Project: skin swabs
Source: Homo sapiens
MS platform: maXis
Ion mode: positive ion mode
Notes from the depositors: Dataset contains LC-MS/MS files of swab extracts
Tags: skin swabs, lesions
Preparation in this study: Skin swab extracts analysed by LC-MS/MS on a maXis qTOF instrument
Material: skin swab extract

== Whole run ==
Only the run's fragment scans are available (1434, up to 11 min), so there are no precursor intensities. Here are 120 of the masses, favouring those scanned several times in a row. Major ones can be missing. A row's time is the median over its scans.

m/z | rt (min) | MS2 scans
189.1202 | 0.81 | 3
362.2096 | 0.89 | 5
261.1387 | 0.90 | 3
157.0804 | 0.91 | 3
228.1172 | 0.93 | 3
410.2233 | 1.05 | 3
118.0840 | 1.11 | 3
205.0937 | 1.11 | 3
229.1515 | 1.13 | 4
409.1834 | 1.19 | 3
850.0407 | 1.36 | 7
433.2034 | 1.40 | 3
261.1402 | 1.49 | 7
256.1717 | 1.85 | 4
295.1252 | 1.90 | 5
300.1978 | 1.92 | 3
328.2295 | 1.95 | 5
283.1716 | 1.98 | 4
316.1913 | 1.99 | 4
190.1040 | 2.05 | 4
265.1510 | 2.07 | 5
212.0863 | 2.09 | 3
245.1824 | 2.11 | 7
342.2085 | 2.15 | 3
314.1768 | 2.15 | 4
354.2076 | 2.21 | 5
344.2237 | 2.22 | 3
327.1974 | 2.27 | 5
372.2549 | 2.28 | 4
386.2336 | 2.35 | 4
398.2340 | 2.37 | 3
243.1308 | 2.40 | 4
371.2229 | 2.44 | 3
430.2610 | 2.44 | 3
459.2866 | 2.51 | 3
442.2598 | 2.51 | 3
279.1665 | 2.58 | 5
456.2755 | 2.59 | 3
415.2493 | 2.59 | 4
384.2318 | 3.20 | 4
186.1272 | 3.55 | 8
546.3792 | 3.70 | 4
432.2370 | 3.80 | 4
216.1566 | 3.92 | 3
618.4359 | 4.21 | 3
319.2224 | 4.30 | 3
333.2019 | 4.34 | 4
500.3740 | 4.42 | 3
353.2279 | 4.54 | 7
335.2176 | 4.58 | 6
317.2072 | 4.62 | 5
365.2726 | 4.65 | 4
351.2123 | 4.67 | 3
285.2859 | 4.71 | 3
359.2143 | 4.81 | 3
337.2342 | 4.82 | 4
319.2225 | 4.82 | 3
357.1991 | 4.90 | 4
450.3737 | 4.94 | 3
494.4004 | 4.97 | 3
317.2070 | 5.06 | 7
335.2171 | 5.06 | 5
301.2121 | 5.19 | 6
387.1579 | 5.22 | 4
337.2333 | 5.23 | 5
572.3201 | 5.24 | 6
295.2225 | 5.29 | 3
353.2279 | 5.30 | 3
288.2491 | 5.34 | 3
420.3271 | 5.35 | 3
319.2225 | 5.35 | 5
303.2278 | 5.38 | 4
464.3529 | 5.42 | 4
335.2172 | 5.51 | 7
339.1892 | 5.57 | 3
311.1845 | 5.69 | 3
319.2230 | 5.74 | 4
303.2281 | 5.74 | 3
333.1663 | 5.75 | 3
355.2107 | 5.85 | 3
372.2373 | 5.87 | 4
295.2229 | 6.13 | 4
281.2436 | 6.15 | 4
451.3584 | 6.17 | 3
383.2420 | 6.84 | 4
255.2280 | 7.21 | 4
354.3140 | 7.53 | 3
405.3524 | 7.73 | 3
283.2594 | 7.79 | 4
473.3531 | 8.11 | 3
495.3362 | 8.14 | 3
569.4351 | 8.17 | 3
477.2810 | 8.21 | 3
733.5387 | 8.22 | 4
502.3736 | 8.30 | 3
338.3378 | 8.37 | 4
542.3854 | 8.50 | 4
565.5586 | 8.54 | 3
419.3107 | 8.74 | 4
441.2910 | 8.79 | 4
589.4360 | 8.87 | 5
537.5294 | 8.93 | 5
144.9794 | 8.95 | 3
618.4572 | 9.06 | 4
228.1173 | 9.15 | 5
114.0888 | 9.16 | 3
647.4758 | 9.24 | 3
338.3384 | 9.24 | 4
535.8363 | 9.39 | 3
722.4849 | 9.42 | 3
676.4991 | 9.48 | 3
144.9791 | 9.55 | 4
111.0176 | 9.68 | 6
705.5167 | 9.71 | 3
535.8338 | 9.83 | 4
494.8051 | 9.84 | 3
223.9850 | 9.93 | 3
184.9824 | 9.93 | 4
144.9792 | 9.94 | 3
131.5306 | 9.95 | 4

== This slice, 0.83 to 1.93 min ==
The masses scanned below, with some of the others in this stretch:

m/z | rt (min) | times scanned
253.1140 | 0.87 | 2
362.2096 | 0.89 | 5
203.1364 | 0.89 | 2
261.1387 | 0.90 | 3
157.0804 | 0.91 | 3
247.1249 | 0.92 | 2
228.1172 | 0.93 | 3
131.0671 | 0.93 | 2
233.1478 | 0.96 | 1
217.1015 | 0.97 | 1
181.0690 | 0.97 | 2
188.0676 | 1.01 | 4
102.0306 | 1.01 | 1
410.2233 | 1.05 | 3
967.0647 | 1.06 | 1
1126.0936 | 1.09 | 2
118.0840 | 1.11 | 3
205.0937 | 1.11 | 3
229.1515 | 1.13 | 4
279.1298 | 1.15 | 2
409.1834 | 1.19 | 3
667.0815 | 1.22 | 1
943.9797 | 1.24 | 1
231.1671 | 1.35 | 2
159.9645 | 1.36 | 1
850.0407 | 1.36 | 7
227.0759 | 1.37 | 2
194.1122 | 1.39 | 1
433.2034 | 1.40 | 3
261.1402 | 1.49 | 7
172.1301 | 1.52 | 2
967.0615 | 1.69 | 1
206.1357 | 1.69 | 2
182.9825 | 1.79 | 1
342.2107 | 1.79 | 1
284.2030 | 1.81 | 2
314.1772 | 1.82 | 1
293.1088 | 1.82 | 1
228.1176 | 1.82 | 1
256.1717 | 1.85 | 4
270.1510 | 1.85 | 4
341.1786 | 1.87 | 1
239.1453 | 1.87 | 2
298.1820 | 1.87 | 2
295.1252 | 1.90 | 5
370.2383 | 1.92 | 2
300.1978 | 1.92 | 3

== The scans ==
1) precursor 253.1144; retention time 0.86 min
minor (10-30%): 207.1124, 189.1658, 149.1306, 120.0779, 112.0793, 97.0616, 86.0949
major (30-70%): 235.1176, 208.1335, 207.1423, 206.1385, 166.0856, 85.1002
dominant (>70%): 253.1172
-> Fragments with one fitting formula: 86.0949 C5H12N+, 85.1002 C6H13+. Commonly read as 86.0949 (leucine or isoleucine immonium), though other structures fit.

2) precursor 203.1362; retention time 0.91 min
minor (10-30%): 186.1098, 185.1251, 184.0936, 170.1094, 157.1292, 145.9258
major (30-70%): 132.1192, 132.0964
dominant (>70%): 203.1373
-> The ion is C9H19N2O3+. This scan alone may not settle the call.

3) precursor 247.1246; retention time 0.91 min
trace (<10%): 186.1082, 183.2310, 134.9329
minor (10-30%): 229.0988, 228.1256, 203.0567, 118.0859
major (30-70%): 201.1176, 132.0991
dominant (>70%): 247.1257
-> Neutral losses: CH2O2 to 201.1176. Fragments with one fitting formula: 118.0859 C5H12NO2+.

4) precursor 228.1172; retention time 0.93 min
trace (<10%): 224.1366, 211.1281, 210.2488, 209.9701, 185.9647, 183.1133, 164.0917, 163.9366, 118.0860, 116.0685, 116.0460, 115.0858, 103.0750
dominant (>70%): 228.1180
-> Fragments with one fitting formula: 115.0858 C5H11N2O+.

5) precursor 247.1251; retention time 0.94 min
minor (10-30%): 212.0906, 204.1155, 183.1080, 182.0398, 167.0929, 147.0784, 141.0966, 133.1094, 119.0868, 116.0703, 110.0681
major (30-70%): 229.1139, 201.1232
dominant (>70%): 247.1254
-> Neutral losses: H2O to 229.1139, CH2O2 + H2O to 183.1080.

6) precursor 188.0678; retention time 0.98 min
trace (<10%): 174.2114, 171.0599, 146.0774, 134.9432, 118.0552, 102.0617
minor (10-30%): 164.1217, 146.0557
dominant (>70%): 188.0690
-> Ion formula probably C9H11NNaO2+. This scan alone may not settle the call.

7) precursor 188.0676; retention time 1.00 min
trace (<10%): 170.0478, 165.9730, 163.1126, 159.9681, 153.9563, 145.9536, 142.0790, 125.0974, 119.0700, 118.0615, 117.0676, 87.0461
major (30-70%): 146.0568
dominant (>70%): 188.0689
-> Ion formula probably C9H11NNaO2+. This scan alone may not settle the call.
Peak formulas, by exact mass: m/z 118.0615 C6H9NNa+ (loss of C3H2O2) | m/z 146.0568 C7H9NNaO+ (loss of C2H2O) | m/z 188.0689 precursor

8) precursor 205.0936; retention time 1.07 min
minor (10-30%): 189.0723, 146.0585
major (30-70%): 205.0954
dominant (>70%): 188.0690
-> Tentative formulas, best first: C9H12F3N2+ 0.24; C9H14N2NaO2+ 0.15.

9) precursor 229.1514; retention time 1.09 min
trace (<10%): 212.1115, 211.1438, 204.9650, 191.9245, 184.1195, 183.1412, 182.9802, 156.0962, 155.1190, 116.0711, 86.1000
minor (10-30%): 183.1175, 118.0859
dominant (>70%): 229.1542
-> Fragments with one fitting formula: 118.0859 C5H12NO2+.

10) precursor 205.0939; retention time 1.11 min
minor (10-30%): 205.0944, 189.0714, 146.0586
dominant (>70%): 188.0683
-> Likely Tryptophan, NC(Cc1c[nH]c2ccccc12)C(=O)O (C11H12N2O2, [M+H]+).
Peak formulas, by exact mass: m/z 146.0586 C9H8NO+ (loss of C2H5NO) | m/z 188.0683 C11H10NO2+ (loss of NH3)
Candidates for C11H12N2O2 [M+H]+, with the chance of each: Tryptophan, NC(Cc1c[nH]c2ccccc12)C(=O)O: 78% | not listed: 22%

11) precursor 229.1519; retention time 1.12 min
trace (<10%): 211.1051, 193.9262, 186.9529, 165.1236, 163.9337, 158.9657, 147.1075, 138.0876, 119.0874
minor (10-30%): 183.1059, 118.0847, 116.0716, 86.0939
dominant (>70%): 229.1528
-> The ion is C11H21N2O3+. This scan alone may not settle the call.

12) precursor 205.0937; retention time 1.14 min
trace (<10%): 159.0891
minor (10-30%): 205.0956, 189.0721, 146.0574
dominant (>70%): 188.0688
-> Tentative formulas, best first: C9H12F3N2+ 0.42; C9H14N2NaO2+ 0.20.

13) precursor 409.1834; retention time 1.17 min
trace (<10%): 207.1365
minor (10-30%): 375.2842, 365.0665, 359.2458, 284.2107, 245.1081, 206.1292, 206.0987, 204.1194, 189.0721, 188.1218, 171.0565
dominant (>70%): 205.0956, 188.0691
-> Ion formula probably C22H25N4O4+. This scan alone may not settle the call.
Peak formulas, by exact mass: m/z 171.0565 C10H7N2O+ | m/z 188.0691 C11H10NO2+ | m/z 205.0956 C11H13N2O2+ | m/z 206.1292 C11H16N3O+ | m/z 207.1365 C13H19O2+ | m/z 245.1081 C17H13N2+

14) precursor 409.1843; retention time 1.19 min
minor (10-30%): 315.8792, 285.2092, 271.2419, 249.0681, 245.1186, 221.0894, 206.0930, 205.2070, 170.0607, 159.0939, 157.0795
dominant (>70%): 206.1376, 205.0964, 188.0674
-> Ion formula probably C22H25N4O4+. This scan alone may not settle the call.
Peak formulas, by exact mass: m/z 170.0607 C11H8NO+ | m/z 188.0674 C6H10N3O4+ | m/z 205.0964 C11H13N2O2+ | m/z 206.0930 C10H12N3O2+ | m/z 221.0894 C11H13N2O3+ | m/z 245.1186 C15H17O3+

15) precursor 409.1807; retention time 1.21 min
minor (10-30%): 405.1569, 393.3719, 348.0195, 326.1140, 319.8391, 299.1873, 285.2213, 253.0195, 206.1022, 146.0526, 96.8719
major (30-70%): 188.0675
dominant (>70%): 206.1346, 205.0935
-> Ion formula probably C22H25N4O4+.

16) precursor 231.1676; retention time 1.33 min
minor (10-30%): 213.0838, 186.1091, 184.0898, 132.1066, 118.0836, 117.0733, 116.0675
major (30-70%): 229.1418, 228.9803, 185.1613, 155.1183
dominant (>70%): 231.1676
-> Ion formula probably C11H23N2O3+. This scan alone may not settle the call.

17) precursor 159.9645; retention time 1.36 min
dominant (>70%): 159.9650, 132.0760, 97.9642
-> Reads as inorganic or metal-containing ion. This scan alone may not settle the call.

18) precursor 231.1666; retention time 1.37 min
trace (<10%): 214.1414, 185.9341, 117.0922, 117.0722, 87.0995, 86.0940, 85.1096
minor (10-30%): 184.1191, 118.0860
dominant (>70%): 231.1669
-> Neutral losses: NH3 to 214.1414, C6H10O4 to 85.1096.

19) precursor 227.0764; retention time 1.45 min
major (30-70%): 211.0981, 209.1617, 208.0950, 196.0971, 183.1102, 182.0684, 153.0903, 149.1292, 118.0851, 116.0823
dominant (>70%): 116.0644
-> The ion is C11H12N2NaO2+. This ion alone may not settle the call. Some main peaks are unassigned, so the spectrum may be mixed.

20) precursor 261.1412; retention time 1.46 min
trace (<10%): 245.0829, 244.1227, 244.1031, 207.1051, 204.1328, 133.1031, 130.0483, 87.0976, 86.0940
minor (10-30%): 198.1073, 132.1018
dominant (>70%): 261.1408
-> Ion formula probably C11H21N2O5+. This scan alone may not settle the call.

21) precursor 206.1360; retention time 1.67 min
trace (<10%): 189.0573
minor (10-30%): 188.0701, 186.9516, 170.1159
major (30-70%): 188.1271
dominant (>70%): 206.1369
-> [M+H]+ of C9H19NO4; best candidate, uncertain: Dexpanthenol, CC(C)(CO)C(O)C(=O)NCCCO. This scan alone may not settle the call.
Peak formulas, by exact mass: m/z 170.1159 C9H16NO2+ (loss of 2 H2O) | m/z 188.1271 C9H18NO3+ (loss of H2O) | m/z 206.1369 precursor
Candidates for C9H19NO4 [M+H]+, with the chance of each: Dexpanthenol, CC(C)(CO)C(O)C(=O)NCCCO: 56% | not listed: 44%

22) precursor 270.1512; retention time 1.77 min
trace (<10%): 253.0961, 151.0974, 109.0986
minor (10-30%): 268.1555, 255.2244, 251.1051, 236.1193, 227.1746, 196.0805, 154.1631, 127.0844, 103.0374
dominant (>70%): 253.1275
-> Tentative formulas, best first: C14H24NO2S+ 0.15.

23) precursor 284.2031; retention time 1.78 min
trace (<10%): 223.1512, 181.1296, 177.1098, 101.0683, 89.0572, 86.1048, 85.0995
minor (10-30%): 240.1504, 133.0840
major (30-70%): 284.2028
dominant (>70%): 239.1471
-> Ion C12H30NO6+, likely [M+NH4]+ of C12H26O6; structure open. Class: Organooxygen compounds. This scan alone may not settle the call.
Peak formulas, by exact mass: m/z 85.0995 C6H13+ | m/z 133.0840 C6H13O3+ | m/z 223.1512 C10H23O5+ (loss of C2H7NO) | m/z 239.1471 C10H23O6+ (loss of C2H7N)
Candidates for C12H26O6 [M+NH4]+, with the chance of each: 3,6,9,12,15-Pentaoxaheptadecan-1-ol, CCOCCOCCOCCOCCOCCO: 44% | not listed: 56%

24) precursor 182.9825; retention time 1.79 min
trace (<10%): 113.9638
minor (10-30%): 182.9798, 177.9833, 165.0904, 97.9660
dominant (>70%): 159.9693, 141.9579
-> Reads as inorganic or metal-containing ion.

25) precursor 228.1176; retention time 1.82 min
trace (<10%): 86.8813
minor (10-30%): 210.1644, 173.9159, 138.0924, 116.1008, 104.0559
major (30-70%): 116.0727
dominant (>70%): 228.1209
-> The ion is C9H19NNaO4+. This ion alone may not settle the call.

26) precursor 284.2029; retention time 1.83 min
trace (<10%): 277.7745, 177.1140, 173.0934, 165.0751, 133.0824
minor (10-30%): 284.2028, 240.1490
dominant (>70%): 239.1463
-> Ion C12H30NO6+, likely [M+NH4]+ of C12H26O6; structure open. Class: Organooxygen compounds. This scan alone may not settle the call.
Peak formulas, by exact mass: m/z 239.1463 C10H23O6+ (loss of C2H7N)
Candidates for C12H26O6 [M+NH4]+, with the chance of each: 3,6,9,12,15-Pentaoxaheptadecan-1-ol, CCOCCOCCOCCOCCOCCO: 44% | not listed: 56%

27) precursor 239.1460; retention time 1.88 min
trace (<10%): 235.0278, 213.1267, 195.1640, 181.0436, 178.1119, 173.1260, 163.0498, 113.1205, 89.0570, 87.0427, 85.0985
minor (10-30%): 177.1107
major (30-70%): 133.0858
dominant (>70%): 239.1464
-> Ion formula probably C10H23O6+. This scan alone may not settle the call.

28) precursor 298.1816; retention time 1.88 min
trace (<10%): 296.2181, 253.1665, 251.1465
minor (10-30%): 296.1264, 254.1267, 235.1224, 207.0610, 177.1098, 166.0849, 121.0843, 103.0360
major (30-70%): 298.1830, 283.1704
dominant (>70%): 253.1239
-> Neutral losses: C2H7N to 253.1239. Fragments with one fitting formula: 121.0843 C5H13O3+.

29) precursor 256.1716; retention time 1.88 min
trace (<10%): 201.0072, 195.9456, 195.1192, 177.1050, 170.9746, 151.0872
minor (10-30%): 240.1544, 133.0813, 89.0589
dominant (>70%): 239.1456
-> Neutral losses: NH3 to 239.1456.

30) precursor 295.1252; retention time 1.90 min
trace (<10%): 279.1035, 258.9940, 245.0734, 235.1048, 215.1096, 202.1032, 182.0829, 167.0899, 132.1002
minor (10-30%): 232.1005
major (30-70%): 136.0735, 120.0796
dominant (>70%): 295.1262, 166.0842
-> [M+H]+ of C14H18N2O5; a weak lead is Glutamylphenylalanine, NC(CCC(=O)NC(Cc1ccccc1)C(=O)O)C(=O)O or something close to it. This scan alone may not settle the call.
Peak formulas, by exact mass: m/z 120.0796 C8H10N+ | m/z 132.1002 C6H14NO2+ | m/z 166.0842 C9H12NO2+ | m/z 235.1048 C12H15N2O3+ (loss of C2H4O2) | m/z 295.1262 precursor
Candidates for C14H18N2O5 [M+H]+, with the chance of each: Glutamylphenylalanine, NC(CCC(=O)NC(Cc1ccccc1)C(=O)O)C(=O)O: 46% | 4-amino-4-[(1-carboxy-2-phenylethyl)carbamoyl]butanoic acid, NC(CCC(=O)O)C(=O)NC(Cc1ccccc1)C(=O)O: 10% | CC(=O)NC(CO)C(=O)NC(Cc1ccccc1)C(=O)O: 5% | not listed: 39%

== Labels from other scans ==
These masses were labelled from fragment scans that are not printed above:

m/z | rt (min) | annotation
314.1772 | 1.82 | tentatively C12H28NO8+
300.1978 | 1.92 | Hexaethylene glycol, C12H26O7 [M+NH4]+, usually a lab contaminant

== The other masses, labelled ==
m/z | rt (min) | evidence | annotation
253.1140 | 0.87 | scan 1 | unknown
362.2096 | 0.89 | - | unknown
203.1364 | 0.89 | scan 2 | probably C9H19N2O3+
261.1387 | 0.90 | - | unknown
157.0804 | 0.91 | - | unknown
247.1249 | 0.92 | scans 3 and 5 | unknown
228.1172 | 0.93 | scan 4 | unknown
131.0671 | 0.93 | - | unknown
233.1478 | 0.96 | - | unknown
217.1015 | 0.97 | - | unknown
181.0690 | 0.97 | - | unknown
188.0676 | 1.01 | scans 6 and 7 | tentatively C9H11NNaO2+
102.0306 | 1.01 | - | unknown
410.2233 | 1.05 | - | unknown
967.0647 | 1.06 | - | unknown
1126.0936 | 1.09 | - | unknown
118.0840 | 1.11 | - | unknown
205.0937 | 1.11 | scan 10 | likely Tryptophan, C11H12N2O2 [M+H]+
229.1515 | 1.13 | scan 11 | probably C11H21N2O3+
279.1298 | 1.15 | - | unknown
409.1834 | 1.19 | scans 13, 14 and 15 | tentatively C22H25N4O4+
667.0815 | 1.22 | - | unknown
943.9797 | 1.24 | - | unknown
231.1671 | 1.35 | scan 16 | tentatively C11H23N2O3+
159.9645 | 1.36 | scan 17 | probably an inorganic or metal-containing ion
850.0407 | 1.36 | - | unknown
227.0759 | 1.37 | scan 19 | probably C11H12N2NaO2+ (the spectrum may be mixed)
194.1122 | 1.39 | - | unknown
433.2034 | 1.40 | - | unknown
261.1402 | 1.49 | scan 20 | tentatively C11H21N2O5+
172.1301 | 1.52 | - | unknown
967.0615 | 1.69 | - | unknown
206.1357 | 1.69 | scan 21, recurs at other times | tentatively Dexpanthenol, C9H19NO4 [M+H]+ (perhaps background, or a peak's tail)
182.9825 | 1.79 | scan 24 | probably an inorganic or metal-containing ion
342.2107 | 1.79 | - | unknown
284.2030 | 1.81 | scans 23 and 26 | probably C12H26O6 [M+NH4]+
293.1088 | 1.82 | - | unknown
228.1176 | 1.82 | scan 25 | probably C9H19NNaO4+
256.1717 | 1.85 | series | probably a PEG-type polymer or detergent, in a series with steps of C2H4O
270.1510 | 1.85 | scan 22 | unknown
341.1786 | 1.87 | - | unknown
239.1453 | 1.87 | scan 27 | tentatively C10H23O6+, in a PEG-type series, so probably a contaminant
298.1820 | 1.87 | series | probably a PEG-type polymer or detergent, in a series with steps of C2H4O
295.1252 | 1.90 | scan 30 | tentatively Glutamylphenylalanine or an isomer, C14H18N2O5 [M+H]+
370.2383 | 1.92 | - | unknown